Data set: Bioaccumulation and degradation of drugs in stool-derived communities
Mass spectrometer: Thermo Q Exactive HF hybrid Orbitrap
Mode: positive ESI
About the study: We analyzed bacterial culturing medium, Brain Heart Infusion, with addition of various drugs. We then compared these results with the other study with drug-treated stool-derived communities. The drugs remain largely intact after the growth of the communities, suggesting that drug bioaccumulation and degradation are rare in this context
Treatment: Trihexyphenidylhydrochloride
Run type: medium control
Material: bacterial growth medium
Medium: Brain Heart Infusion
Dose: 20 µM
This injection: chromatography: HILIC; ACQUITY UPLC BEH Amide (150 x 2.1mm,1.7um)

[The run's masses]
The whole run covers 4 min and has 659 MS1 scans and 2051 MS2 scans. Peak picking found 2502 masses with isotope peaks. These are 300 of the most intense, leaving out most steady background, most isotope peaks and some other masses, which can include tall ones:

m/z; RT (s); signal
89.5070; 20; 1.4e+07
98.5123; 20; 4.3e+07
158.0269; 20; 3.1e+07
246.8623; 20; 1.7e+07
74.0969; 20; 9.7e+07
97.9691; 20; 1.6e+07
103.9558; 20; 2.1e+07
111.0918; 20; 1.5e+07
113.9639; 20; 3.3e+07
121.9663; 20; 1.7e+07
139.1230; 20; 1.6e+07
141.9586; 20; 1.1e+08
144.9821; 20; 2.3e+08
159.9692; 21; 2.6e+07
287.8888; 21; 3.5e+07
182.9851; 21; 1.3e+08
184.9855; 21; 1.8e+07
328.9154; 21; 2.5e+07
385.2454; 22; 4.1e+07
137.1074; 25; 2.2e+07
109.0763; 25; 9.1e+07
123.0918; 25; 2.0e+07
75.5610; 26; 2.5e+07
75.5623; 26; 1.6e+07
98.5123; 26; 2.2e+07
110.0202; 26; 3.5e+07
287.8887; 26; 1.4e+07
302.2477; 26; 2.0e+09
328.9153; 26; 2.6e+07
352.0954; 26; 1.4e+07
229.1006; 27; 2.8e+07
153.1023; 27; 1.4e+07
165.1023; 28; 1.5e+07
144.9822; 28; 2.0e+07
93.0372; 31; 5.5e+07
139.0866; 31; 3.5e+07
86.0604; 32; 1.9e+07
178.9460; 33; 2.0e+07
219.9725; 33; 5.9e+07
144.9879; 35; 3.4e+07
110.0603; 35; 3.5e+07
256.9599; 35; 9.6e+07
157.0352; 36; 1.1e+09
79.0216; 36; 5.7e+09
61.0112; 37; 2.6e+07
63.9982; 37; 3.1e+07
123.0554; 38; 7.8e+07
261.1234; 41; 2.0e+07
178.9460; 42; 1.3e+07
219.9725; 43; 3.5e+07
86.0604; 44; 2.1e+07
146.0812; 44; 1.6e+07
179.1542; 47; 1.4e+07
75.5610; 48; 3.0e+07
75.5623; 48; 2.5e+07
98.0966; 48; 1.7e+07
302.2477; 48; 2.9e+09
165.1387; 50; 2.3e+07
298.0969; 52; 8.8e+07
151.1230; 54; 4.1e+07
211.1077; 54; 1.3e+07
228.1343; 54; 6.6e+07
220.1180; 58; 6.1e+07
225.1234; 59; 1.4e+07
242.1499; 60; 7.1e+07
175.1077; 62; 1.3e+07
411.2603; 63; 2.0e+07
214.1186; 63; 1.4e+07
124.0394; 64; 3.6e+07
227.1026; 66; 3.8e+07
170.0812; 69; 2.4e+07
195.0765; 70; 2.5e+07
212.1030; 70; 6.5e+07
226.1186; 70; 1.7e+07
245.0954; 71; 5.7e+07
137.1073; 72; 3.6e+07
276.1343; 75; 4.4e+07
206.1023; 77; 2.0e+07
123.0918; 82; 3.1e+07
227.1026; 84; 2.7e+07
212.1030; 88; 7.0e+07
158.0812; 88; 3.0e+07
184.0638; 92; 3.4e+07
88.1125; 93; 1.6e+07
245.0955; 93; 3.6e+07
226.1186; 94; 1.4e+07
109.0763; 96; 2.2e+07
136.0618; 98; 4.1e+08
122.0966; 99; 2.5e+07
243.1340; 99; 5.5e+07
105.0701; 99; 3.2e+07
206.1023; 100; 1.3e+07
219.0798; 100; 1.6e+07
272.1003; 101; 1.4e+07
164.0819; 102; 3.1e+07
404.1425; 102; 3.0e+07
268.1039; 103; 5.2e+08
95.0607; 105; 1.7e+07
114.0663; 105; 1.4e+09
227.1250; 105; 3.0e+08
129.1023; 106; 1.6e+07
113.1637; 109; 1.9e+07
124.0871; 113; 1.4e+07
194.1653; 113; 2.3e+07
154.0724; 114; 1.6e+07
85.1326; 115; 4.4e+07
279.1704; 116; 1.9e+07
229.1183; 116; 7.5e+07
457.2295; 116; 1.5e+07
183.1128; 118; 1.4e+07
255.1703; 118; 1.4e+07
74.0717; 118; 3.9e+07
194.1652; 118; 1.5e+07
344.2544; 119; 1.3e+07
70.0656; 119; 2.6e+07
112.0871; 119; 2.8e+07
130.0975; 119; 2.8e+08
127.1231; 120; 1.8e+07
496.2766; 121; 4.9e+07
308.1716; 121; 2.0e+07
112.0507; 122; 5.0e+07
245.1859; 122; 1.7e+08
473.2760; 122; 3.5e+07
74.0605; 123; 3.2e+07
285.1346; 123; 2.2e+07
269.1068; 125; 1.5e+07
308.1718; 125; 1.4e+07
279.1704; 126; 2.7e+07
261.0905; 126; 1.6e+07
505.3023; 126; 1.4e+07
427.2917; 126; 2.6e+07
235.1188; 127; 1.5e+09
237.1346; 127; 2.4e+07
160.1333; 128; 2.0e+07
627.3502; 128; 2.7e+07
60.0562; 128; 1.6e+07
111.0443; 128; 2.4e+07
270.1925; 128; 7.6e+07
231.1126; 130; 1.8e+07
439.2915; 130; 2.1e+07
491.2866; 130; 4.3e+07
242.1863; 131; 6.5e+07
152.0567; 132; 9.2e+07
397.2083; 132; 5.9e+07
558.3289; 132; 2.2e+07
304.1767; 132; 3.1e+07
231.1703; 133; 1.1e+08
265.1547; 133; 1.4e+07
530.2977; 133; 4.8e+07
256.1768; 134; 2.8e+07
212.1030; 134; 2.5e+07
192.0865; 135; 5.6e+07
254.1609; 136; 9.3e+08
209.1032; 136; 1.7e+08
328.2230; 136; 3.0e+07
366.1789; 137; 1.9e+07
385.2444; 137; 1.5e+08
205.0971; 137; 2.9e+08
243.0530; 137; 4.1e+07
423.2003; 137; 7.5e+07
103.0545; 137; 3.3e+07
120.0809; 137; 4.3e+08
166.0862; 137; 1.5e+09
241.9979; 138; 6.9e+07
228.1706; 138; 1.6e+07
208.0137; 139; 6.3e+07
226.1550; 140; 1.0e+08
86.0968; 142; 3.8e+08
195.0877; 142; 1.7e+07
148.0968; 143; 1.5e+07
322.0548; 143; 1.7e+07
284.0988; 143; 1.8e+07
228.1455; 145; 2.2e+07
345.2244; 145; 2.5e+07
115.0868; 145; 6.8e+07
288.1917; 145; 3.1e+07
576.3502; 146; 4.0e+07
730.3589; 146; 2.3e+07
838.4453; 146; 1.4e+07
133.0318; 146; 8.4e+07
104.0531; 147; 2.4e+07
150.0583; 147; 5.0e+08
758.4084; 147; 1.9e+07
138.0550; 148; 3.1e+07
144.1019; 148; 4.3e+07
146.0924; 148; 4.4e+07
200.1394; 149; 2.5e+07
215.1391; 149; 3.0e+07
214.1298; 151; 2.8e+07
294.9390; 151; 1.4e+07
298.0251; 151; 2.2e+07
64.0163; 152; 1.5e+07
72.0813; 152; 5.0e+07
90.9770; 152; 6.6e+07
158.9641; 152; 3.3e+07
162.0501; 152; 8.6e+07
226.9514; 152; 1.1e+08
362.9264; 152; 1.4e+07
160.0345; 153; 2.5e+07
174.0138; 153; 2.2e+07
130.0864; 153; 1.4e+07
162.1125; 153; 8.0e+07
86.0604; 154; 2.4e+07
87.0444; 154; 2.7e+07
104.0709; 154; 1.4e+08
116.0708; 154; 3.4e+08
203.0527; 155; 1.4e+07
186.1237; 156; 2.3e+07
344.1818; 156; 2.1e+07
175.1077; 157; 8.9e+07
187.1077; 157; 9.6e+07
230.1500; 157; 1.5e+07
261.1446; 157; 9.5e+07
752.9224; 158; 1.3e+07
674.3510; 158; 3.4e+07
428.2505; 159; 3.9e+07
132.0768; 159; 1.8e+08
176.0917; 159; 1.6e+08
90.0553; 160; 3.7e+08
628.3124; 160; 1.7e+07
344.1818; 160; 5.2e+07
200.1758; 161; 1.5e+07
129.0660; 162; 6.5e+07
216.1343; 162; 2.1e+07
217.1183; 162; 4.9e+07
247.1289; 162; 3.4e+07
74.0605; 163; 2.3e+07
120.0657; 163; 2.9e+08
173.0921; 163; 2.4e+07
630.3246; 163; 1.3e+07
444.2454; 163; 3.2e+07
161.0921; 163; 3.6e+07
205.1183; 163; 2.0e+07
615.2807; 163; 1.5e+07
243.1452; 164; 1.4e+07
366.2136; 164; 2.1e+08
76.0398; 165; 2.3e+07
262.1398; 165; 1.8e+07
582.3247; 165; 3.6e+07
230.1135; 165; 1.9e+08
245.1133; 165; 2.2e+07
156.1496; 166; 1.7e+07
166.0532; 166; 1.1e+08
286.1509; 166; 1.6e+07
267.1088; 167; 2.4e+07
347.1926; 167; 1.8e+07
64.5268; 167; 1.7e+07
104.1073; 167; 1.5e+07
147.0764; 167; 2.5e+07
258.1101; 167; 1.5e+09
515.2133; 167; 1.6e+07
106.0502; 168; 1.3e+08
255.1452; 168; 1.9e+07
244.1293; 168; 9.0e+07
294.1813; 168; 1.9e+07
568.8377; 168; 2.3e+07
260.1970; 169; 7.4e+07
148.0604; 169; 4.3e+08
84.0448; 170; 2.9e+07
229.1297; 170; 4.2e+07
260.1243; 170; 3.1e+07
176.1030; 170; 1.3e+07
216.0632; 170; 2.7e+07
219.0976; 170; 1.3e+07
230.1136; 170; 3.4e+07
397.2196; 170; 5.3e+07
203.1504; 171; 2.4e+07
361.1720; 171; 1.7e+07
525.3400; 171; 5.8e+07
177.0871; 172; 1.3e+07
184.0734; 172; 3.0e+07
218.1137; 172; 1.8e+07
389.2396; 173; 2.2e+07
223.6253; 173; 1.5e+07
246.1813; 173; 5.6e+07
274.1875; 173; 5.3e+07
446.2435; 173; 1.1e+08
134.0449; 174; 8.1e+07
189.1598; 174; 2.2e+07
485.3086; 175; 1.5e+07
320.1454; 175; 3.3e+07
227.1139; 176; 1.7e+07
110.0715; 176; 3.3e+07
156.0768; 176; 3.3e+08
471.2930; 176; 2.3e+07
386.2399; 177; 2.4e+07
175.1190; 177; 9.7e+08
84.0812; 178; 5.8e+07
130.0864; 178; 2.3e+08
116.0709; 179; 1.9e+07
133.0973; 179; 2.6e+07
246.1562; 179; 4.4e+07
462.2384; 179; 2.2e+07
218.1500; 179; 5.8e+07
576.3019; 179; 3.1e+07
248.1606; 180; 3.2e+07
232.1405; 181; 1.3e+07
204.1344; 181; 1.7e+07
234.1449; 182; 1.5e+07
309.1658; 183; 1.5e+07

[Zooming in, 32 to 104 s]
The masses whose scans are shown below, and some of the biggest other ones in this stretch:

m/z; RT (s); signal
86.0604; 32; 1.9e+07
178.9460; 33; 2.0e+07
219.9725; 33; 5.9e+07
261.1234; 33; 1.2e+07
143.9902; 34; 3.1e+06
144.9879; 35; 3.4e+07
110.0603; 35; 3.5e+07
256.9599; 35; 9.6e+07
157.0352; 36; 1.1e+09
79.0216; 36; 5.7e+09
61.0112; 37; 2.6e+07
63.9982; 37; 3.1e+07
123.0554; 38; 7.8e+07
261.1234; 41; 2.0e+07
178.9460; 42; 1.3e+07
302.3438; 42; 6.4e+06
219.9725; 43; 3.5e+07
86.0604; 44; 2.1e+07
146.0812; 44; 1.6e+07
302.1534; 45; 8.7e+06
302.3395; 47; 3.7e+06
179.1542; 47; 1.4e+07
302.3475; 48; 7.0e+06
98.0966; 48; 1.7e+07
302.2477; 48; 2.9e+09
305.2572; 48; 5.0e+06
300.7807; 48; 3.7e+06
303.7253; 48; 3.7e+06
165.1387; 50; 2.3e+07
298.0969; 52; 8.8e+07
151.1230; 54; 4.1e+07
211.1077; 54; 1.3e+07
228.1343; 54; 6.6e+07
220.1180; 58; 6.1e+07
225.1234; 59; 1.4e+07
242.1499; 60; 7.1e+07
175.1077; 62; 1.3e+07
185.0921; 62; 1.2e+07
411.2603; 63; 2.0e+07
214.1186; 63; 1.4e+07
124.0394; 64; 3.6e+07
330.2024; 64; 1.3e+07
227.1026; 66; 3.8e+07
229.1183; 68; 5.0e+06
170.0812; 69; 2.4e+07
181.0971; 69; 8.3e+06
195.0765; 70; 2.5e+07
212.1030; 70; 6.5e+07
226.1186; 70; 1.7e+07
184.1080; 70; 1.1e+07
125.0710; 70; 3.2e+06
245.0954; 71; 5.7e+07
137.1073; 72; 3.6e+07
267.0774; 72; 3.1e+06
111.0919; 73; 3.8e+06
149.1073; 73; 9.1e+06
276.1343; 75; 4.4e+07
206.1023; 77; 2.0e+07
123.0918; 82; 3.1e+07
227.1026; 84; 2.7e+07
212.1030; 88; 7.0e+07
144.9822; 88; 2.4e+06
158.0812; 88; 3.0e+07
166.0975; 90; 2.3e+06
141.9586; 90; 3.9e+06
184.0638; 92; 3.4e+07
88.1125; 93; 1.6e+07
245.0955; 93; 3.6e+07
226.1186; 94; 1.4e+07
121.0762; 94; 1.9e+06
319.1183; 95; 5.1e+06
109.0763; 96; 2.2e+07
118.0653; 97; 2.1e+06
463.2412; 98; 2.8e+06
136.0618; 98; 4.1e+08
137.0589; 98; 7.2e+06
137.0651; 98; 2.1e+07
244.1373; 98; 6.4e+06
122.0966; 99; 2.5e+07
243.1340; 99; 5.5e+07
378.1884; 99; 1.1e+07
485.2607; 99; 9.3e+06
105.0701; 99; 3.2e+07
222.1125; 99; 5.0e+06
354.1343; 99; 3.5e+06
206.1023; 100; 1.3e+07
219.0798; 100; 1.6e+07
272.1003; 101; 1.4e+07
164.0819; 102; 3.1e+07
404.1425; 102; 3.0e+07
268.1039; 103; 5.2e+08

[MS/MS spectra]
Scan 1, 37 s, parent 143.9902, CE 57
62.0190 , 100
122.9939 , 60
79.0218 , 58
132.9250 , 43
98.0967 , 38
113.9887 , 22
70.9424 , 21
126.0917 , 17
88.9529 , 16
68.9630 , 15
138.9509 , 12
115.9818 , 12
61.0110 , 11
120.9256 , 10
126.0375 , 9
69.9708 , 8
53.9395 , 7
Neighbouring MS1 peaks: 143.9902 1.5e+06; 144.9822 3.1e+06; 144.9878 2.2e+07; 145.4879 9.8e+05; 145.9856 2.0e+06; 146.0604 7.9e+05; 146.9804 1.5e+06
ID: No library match. Formula: undetermined.

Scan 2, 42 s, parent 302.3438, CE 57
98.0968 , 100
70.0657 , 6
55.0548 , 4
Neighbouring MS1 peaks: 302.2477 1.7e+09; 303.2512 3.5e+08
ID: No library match. Formula: undetermined. By mass alone: 98.0968 C6H12N+, 70.0657 C4H8N+. The spectrum may be mixed.

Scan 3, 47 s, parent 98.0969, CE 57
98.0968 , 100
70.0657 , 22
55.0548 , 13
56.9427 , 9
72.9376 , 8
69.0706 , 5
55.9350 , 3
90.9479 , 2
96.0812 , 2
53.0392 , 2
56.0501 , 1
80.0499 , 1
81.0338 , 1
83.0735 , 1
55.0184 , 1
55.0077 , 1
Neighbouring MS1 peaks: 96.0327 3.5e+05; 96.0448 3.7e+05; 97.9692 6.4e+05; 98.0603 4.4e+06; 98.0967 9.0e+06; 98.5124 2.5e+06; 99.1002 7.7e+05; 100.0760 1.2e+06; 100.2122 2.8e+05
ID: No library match. Formula: undetermined. Precursor loses C2H4 to 70.0657. By mass alone: 96.0812 C6H10N+, 70.0657 C4H8N+, 56.0501 C3H6N+, 55.0548 C4H7+, 53.0392 C4H5+.

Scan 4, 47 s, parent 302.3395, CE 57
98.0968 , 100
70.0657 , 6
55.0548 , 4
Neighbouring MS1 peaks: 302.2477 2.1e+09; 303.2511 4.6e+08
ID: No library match. Formula: undetermined. By mass alone: 98.0968 C6H12N+, 70.0657 C4H8N+. The spectrum may be mixed.

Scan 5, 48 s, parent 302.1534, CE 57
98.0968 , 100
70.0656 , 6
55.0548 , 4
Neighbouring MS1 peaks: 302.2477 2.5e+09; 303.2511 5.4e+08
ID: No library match. Tentative formulas, best first: C13H24N3O3S+, score 0.64; C21H20NO+, score 0.34. If right, neutral C13H23N3O3S, [M+H]+. Assuming C13H24N3O3S+: assigned product ions: 98.0968 C6H12N+, 70.0656 C4H8N+. The spectrum may be mixed.

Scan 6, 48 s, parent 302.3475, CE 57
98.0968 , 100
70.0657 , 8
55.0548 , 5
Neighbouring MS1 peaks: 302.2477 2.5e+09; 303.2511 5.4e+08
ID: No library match. Formula: undetermined. By mass alone: 98.0968 C6H12N+, 70.0657 C4H8N+, 55.0548 C4H7+. The spectrum may be mixed.

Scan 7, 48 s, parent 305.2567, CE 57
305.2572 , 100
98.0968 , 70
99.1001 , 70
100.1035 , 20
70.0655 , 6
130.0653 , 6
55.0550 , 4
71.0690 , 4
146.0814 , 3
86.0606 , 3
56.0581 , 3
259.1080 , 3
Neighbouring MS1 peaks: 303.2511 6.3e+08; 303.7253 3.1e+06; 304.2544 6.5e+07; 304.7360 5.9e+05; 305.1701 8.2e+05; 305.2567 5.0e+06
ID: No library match. Formula: undetermined. By mass alone: 98.0968 C6H12N+, 70.0655 C4H8N+.

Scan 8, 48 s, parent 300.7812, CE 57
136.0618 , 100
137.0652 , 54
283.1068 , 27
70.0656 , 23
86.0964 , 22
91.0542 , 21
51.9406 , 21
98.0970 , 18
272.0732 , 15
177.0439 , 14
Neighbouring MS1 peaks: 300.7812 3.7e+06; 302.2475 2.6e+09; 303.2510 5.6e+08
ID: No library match. Formula: undetermined. By mass alone: 98.0970 C6H12N+, 91.0542 C7H7+, 86.0964 C5H12N+, 70.0656 C4H8N+.

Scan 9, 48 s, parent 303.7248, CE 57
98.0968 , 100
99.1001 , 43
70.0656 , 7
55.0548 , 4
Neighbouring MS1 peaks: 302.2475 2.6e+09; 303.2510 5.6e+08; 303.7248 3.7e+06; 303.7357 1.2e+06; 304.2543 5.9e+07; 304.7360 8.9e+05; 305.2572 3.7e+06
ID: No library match. Formula: undetermined. By mass alone: 98.0968 C6H12N+, 70.0656 C4H8N+. The spectrum may be mixed.

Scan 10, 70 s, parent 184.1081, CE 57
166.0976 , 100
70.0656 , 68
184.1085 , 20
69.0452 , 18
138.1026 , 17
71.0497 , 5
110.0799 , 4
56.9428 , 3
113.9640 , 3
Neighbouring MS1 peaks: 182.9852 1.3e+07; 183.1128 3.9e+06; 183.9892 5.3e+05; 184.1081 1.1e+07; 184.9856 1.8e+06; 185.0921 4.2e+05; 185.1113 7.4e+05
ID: Ion formula C8H14N3O2+; adduct and structure open.
Peak formulas, by exact mass:
  69.0452 C3H5N2+
  70.0656 C4H8N+
  138.1026 C7H12N3+ (CH2O2 lost)
  166.0976 C8H12N3O+ (H2O lost)
  184.1085 C8H14N3O2+ precursor

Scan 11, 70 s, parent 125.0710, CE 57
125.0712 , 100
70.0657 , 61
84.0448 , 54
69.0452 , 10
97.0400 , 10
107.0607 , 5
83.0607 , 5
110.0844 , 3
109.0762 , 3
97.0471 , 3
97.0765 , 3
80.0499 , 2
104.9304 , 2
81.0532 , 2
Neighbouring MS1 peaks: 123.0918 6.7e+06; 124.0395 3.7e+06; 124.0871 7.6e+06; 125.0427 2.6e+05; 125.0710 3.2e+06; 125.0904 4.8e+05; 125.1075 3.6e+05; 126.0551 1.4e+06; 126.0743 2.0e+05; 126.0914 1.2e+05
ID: Ion formula C6H9N2O+; adduct and structure open.
Peak formulas, by exact mass:
  69.0452 C3H5N2+ (C3H4O lost)
  70.0657 C4H8N+ (C2HNO lost)
  83.0607 C4H7N2+ (C2H2O lost)
  84.0448 C4H6NO+ (C2H3N lost)
  97.0400 C4H5N2O+ (C2H4 lost)
  97.0765 C5H9N2+ (CO lost)
  107.0607 C6H7N2+ (H2O lost)
  125.0712 C6H9N2O+ precursor

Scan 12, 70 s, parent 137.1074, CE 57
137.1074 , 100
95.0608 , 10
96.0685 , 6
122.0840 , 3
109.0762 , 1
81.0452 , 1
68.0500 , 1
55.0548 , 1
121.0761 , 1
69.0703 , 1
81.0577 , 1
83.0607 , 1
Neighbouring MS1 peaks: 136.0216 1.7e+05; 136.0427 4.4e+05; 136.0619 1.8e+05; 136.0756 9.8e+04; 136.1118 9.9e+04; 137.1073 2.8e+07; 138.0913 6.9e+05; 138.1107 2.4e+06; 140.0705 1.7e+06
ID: Ion formula C8H13N2+; adduct and structure open.
Peak formulas, by exact mass:
  55.0548 C4H7+ (C4H6N2 lost)
  68.0500 C4H6N+ (C4H7N lost)
  69.0703 C5H9+ (C3H4N2 lost)
  81.0452 C4H5N2+ (C4H8 lost)
  83.0607 C4H7N2+ (C4H6 lost)
  95.0608 C5H7N2+ (C3H6 lost)
  109.0762 C6H9N2+ (C2H4 lost)
  121.0761 C7H9N2+ (CH4 lost)
  122.0840 C7H10N2+•
  137.1074 C8H13N2+ precursor

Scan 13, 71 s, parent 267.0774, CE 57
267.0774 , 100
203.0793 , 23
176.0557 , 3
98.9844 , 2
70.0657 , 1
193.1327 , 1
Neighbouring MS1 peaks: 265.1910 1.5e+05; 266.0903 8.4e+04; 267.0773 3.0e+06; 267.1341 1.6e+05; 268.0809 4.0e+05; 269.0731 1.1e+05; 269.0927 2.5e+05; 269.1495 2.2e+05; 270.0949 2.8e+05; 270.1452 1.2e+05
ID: C10H16N2NaO3S+; most likely C10H16N2O3S as [M+Na]+. No structure assigned. Likely class: Carboxylic acids and derivatives. Another ion of the same compound would help confirm this.
Peak formulas, by exact mass:
  70.0657 C4H8N+
  176.0557 C7H9N2NaO2+•
  203.0793 C9H12N2NaO2+ (CH4OS lost)
  267.0774 C10H16N2NaO3S+ precursor

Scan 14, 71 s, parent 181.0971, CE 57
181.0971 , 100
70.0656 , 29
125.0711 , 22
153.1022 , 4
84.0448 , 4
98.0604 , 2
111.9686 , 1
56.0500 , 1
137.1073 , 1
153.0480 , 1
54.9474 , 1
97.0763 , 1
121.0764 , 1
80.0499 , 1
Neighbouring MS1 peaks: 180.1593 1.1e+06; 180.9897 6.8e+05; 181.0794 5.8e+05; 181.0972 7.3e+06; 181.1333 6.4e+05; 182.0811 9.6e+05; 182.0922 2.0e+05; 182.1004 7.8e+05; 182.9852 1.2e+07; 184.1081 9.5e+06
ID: Ion formula C9H13N2O2+; adduct and structure open. Possibly formed in the source.
Peak formulas, by exact mass:
  56.0500 C3H6N+
  70.0656 C4H8N+
  84.0448 C4H6NO+ (C5H7NO lost)
  98.0604 C5H8NO+ (C4H5NO lost)
  125.0711 C6H9N2O+ (C3H4O lost)
  137.1073 C8H13N2+ (CO2 lost)
  153.1022 C8H13N2O+ (CO lost)
  181.0971 C9H13N2O2+ precursor

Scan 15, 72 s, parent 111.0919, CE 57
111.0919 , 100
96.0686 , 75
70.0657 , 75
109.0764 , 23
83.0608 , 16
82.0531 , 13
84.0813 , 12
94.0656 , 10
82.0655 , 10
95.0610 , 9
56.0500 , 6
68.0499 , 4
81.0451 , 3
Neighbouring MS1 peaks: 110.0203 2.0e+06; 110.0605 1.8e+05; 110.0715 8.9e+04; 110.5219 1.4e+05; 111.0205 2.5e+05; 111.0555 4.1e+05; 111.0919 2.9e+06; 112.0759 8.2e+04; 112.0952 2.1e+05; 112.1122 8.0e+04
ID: Ion formula C6H11N2+; adduct and structure open.
Peak formulas, by exact mass:
  56.0500 C3H6N+ (C3H5N lost)
  68.0499 C4H6N+ (C2H5N lost)
  70.0657 C4H8N+ (C2H3N lost)
  82.0655 C5H8N+ (CH3N lost)
  83.0608 C4H7N2+ (C2H4 lost)
  84.0813 C5H10N+ (HCN lost)
  94.0656 C6H8N+ (NH3 lost)
  95.0610 C5H7N2+ (CH4 lost)
  111.0919 C6H11N2+ precursor

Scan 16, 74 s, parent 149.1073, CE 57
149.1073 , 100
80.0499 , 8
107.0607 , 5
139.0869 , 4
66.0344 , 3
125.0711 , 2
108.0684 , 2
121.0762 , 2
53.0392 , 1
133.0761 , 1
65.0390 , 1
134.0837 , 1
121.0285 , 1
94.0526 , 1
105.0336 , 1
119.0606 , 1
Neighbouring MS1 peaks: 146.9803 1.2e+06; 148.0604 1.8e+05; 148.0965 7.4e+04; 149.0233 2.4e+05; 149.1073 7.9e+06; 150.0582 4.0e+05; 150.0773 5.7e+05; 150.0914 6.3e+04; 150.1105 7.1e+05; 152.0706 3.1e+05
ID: Ion formula C9H13N2+; adduct and structure open.
Peak formulas, by exact mass:
  53.0392 C4H5+ (C5H8N2 lost)
  65.0390 C5H5+ (C4H8N2 lost)
  66.0344 C4H4N+ (C5H9N lost)
  80.0499 C5H6N+ (C4H7N lost)
  107.0607 C6H7N2+ (C3H6 lost)
  108.0684 C6H8N2+•
  119.0606 C7H7N2+ (C2H6 lost)
  121.0762 C7H9N2+ (C2H4 lost)
  133.0761 C8H9N2+ (CH4 lost)
  134.0837 C8H10N2+•
  149.1073 C9H13N2+ precursor

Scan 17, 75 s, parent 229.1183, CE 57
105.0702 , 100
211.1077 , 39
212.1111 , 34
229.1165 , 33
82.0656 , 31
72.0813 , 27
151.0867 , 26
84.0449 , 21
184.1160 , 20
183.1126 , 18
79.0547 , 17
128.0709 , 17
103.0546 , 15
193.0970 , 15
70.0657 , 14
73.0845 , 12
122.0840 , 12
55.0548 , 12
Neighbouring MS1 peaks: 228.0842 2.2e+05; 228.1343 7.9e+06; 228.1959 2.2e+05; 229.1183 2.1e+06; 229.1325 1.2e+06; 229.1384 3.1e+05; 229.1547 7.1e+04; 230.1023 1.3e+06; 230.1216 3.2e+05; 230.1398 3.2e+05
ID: Ion formula C10H17N2O4+; adduct and structure open.
Peak formulas, by exact mass:
  55.0548 C4H7+
  70.0657 C4H8N+
  72.0813 C4H10N+
  79.0547 C6H7+
  82.0656 C5H8N+
  84.0449 C4H6NO+
  103.0546 C8H7+
  105.0702 C8H9+
  122.0840 C7H10N2+•
  128.0709 C6H10NO2+
  151.0867 C8H11N2O+ (C2H6O3 lost)
  183.1126 C9H15N2O2+ (CH2O2 lost)
  193.0970 C10H13N2O2+ (2 H2O lost)
  211.1077 C10H15N2O3+ (H2O lost)
  229.1165 C10H17N2O4+ precursor

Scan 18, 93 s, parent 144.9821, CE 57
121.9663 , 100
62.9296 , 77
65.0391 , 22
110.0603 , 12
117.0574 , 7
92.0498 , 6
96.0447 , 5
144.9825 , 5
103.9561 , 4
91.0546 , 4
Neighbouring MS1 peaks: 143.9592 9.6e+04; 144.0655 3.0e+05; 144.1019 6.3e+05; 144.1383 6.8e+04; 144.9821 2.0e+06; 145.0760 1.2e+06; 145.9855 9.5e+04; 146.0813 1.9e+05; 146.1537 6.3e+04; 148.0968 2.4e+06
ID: Likely inorganic or metal-containing ion. A better scan would help confirm this.

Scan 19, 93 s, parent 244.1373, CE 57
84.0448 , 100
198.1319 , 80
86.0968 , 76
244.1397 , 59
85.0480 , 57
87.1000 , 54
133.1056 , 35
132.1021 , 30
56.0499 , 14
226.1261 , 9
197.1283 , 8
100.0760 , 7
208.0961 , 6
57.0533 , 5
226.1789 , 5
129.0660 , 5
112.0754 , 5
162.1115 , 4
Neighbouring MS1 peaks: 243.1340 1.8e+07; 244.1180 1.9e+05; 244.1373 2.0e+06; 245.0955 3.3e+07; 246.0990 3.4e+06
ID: Ion formula C11H19N2O4+; adduct and structure open. What was isolated is the M+1 isotope of that ion.

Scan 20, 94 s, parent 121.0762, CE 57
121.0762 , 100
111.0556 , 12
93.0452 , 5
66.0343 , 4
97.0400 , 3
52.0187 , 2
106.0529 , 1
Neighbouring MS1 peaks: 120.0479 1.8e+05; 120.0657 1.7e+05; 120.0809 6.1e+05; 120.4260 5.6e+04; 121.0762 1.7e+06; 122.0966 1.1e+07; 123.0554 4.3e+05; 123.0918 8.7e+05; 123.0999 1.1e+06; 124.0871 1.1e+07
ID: Tentative composition C7H9N2+.

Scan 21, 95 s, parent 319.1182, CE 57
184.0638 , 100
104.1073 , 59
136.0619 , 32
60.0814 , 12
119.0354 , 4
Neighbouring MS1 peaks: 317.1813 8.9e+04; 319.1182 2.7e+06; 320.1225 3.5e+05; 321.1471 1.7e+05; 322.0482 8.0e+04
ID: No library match. Formula: undetermined. By mass alone: 136.0619 C5H6N5+, 104.1073 C5H14NO+, 60.0814 C3H10N+.

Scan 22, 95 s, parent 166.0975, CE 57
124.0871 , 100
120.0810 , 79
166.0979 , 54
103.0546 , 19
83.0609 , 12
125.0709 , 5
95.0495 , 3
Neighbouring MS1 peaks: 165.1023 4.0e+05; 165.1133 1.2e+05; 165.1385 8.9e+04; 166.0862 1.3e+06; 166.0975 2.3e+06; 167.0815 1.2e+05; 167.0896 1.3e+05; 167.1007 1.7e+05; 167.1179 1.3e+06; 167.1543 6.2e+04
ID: C8H12N3O+; most likely C8H11N3O as [M+H]+. No structure assigned.
Peak formulas, by exact mass:
  83.0609 C4H7N2+ (C4H5NO lost)
  124.0871 C6H10N3+ (C2H2O lost)
  125.0709 C6H9N2O+ (C2H3N lost)
  166.0979 C8H12N3O+ precursor

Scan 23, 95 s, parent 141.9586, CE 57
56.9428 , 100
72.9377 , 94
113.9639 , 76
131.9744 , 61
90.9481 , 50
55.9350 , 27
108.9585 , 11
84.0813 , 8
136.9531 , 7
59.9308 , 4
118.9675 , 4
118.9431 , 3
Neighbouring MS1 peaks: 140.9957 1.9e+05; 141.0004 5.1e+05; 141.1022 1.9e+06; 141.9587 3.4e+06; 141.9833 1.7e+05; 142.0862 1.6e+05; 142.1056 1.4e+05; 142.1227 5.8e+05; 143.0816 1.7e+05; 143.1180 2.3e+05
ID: Likely inorganic or metal-containing ion.

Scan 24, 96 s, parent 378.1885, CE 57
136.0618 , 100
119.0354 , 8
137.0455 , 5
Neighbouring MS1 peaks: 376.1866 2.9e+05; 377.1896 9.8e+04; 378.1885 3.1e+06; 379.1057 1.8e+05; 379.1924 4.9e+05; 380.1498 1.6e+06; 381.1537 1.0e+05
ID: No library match. Formula: undetermined. By mass alone: 136.0618 C5H6N5+, 119.0354 C5H3N4+.

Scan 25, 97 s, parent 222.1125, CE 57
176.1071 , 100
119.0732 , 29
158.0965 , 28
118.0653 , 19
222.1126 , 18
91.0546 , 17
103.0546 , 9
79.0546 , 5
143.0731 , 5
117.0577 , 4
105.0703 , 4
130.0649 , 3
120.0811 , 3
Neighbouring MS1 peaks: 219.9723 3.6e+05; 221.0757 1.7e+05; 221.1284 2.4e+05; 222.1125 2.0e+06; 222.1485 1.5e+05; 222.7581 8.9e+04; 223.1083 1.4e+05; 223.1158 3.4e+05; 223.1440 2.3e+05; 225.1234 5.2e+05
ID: Tentatively 2-(2-oxopropylamino)-3-phenylpropanoic acid, CC(=O)CNC(Cc1ccccc1)C(=O)O (C12H15NO3, [M+H]+). Likely class: Carboxylic acids and derivatives.
Structure candidates for C12H15NO3 [M+H]+, most likely first:
  2-(2-oxopropylamino)-3-phenylpropanoic acid, CC(=O)CNC(Cc1ccccc1)C(=O)O (65%)
  not listed (35%)
Peak formulas, by exact mass:
  79.0546 C6H7+
  91.0546 C7H7+
  103.0546 C8H7+
  118.0653 C8H8N+
  119.0732 C8H9N+•
  158.0965 C11H12N+ (CH2O2 + H2O lost)
  176.1071 C11H14NO+ (CH2O2 lost)
  222.1126 C12H16NO3+ precursor

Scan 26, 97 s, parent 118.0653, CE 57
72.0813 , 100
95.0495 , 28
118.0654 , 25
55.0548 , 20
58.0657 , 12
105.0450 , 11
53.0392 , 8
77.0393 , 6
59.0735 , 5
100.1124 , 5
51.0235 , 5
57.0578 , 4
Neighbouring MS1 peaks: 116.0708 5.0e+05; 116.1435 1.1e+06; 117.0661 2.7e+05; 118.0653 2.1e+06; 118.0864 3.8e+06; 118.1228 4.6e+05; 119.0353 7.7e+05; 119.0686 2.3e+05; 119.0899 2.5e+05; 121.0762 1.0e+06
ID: Ion formula C8H8N+; adduct and structure open. Possibly formed in the source. Some main peaks are unassigned, so the spectrum may be mixed. The spectrum may be mixed.

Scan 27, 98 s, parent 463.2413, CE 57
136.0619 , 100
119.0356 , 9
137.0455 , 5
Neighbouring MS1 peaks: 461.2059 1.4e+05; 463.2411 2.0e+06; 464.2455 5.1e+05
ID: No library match. Tentative formulas, best first: C20H31N8O5+, score 0.08. By mass alone: 136.0619 C5H6N5+, 119.0356 C5H3N4+.

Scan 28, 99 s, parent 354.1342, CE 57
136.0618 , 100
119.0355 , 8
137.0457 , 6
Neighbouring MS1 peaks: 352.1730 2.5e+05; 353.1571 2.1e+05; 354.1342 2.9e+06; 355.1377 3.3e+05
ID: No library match. Formula: undetermined. By mass alone: 136.0618 C5H6N5+, 119.0355 C5H3N4+.

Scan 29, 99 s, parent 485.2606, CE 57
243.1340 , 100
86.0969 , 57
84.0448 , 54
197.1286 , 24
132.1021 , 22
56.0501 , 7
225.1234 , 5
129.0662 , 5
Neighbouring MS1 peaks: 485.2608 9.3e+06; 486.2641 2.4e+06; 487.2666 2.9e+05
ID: Tentative composition C22H37N4O8+. Likely class: Carboxylic acids and derivatives.
Peak formulas, by exact mass:
  56.0501 C3H6N+
  84.0448 C4H6NO+
  86.0969 C5H12N+
  129.0662 C5H9N2O2+
  132.1021 C6H14NO2+
  197.1286 C10H17N2O2+
  225.1234 C11H17N2O3+
  243.1340 C11H19N2O4+

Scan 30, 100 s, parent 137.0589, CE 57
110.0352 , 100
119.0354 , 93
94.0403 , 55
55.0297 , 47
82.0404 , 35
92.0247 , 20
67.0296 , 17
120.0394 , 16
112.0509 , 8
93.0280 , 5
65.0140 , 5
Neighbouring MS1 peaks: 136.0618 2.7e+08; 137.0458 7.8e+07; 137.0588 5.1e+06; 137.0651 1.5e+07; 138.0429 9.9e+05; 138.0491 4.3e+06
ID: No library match. Formula: undetermined. By mass alone: 110.0352 C4H4N3O+, 94.0403 C4H4N3+, 92.0247 C4H2N3+, 82.0404 C3H4N3+, 67.0296 C3H3N2+. The spectrum may be mixed.

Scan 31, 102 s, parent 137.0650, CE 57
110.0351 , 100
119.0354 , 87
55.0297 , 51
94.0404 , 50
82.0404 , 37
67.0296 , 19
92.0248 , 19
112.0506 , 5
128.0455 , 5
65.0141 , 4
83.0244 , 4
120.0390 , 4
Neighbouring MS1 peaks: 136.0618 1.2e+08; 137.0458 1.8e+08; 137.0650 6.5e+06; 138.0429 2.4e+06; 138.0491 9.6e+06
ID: Ion formula C5H6N5+; adduct and structure open. Likely class: Imidazopyrimidines. What was isolated is the M+1 isotope of that ion. The spectrum may be mixed.

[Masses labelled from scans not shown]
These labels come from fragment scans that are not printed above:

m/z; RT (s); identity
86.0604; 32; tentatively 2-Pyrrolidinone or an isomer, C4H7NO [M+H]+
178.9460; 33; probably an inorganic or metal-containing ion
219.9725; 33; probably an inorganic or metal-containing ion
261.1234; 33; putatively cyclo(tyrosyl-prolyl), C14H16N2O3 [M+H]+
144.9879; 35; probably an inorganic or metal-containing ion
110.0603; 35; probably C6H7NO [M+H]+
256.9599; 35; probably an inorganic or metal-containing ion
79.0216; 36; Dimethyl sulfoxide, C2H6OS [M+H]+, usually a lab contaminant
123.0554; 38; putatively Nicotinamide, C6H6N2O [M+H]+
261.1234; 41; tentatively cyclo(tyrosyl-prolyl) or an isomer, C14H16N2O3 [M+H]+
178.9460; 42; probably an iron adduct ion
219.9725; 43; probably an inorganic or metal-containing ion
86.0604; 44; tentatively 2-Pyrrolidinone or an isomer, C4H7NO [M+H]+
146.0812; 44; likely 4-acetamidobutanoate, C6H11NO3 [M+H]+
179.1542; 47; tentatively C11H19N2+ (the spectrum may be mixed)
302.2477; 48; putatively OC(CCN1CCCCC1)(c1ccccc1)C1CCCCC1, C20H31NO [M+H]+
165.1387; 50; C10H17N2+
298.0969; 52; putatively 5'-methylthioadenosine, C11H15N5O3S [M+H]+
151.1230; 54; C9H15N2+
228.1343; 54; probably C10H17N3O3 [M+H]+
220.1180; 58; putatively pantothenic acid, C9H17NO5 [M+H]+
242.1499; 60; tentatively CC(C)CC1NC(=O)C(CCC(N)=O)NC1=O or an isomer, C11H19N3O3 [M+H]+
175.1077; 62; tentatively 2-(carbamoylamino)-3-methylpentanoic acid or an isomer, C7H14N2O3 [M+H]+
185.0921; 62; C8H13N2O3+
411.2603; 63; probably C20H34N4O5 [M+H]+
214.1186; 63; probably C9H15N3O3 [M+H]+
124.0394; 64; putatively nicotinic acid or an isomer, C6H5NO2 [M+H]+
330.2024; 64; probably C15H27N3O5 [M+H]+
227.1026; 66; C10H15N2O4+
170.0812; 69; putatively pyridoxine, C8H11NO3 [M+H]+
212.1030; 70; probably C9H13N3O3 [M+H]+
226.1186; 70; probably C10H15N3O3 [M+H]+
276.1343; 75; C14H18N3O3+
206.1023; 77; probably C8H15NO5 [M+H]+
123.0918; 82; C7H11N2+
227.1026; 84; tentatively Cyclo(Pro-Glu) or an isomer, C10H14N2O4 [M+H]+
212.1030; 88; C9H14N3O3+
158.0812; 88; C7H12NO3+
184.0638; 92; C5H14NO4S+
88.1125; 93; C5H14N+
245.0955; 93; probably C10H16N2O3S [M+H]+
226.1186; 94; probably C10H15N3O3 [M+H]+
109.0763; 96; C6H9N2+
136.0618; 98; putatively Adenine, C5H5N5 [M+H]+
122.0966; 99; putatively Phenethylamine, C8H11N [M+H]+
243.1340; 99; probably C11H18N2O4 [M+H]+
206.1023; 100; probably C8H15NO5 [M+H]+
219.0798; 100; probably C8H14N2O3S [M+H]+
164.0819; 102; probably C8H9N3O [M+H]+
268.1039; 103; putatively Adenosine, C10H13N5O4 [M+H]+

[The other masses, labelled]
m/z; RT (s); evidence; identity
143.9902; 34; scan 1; unassigned
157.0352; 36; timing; probably [2M+H]+ of the molecule that gives 79.0216 (Dimethyl sulfoxide), usually a lab contaminant
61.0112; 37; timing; probably [M+H-H2O]+ of the molecule that gives 79.0216 (Dimethyl sulfoxide), usually a lab contaminant
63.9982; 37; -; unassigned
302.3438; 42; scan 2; unassigned
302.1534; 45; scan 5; unassigned
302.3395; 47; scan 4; unassigned
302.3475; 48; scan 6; unassigned
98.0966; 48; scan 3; unassigned
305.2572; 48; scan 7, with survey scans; probably an isotope peak of 302.2477
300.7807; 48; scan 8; unassigned
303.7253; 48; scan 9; unassigned
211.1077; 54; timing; probably [M+H-NH3]+ of the molecule that gives 228.1343 (C10H17N3O3)
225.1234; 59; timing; probably [M+H-NH3]+ of the molecule that gives 242.1499 (tentatively CC(C)CC1NC(=O)C(CCC(N)=O)NC1=O or an isomer)
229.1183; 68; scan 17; C10H17N2O4+
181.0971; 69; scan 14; C9H13N2O2+
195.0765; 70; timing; probably [M+H-NH3]+ of the molecule that gives 212.1030 (C9H13N3O3)
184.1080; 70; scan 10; C8H14N3O2+
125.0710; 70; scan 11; C6H9N2O+
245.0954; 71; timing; probably [M+H]+ of the molecule that gives 267.0774 (C10H16N2O3S)
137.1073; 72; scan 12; C8H13N2+
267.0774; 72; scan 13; probably C10H16N2O3S [M+Na]+
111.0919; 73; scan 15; C6H11N2+
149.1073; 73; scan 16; C9H13N2+
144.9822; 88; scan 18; probably an inorganic or metal-containing ion
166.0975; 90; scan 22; probably C8H11N3O [M+H]+
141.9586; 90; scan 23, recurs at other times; probably an inorganic or metal-containing ion (perhaps background, or a peak's tail)
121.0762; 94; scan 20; tentatively C7H9N2+
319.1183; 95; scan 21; unassigned
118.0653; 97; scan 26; probably C8H8N+ (the spectrum may be mixed)
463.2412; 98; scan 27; unassigned
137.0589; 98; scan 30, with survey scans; probably an isotope peak of 136.0618
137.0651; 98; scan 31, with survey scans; probably an isotope peak of 136.0618
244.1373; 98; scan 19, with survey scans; probably an isotope peak of 243.1340
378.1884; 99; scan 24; unassigned
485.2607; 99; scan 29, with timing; probably [2M+H]+ of the molecule that gives 243.1340 (C11H18N2O4)
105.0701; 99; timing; probably [M+H-NH3]+ of the molecule that gives 122.0966 (putatively Phenethylamine)
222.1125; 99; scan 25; tentatively 2-(2-oxopropylamino)-3-phenylpropanoic acid, C12H15NO3 [M+H]+
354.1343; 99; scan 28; unassigned
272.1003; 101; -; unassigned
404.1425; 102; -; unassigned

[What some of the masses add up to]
- At 36 s, 3 masses probably come from one molecule, Dimethyl sulfoxide (C2H6OS), usually a lab contaminant: 79.0216 [M+H]+, 61.0112 [M+H-H2O]+ and 157.0352 [2M+H]+.
- At 54 s, 2 masses probably come from one molecule, C10H17N3O3: 228.1343 [M+H]+ and 211.1077 [M+H-NH3]+.
- At 60 s, 2 masses probably come from one molecule, tentatively CC(C)CC1NC(=O)C(CCC(N)=O)NC1=O or an isomer (C11H19N3O3): 242.1499 [M+H]+ and 225.1234 [M+H-NH3]+.
- At 70 s, 2 masses probably come from one molecule, C9H13N3O3: 212.1030 [M+H]+ and 195.0765 [M+H-NH3]+.
- At 72 s, 2 masses probably come from one molecule, C10H16N2O3S: 267.0774 [M+Na]+ and 245.0954 [M+H]+.
- At 99 s, 2 masses probably come from one molecule, putatively Phenethylamine (C8H11N): 122.0966 [M+H]+ and 105.0701 [M+H-NH3]+.
- At 99 s, 2 masses probably come from one molecule, C11H18N2O4: 243.1340 [M+H]+ and 485.2607 [2M+H]+.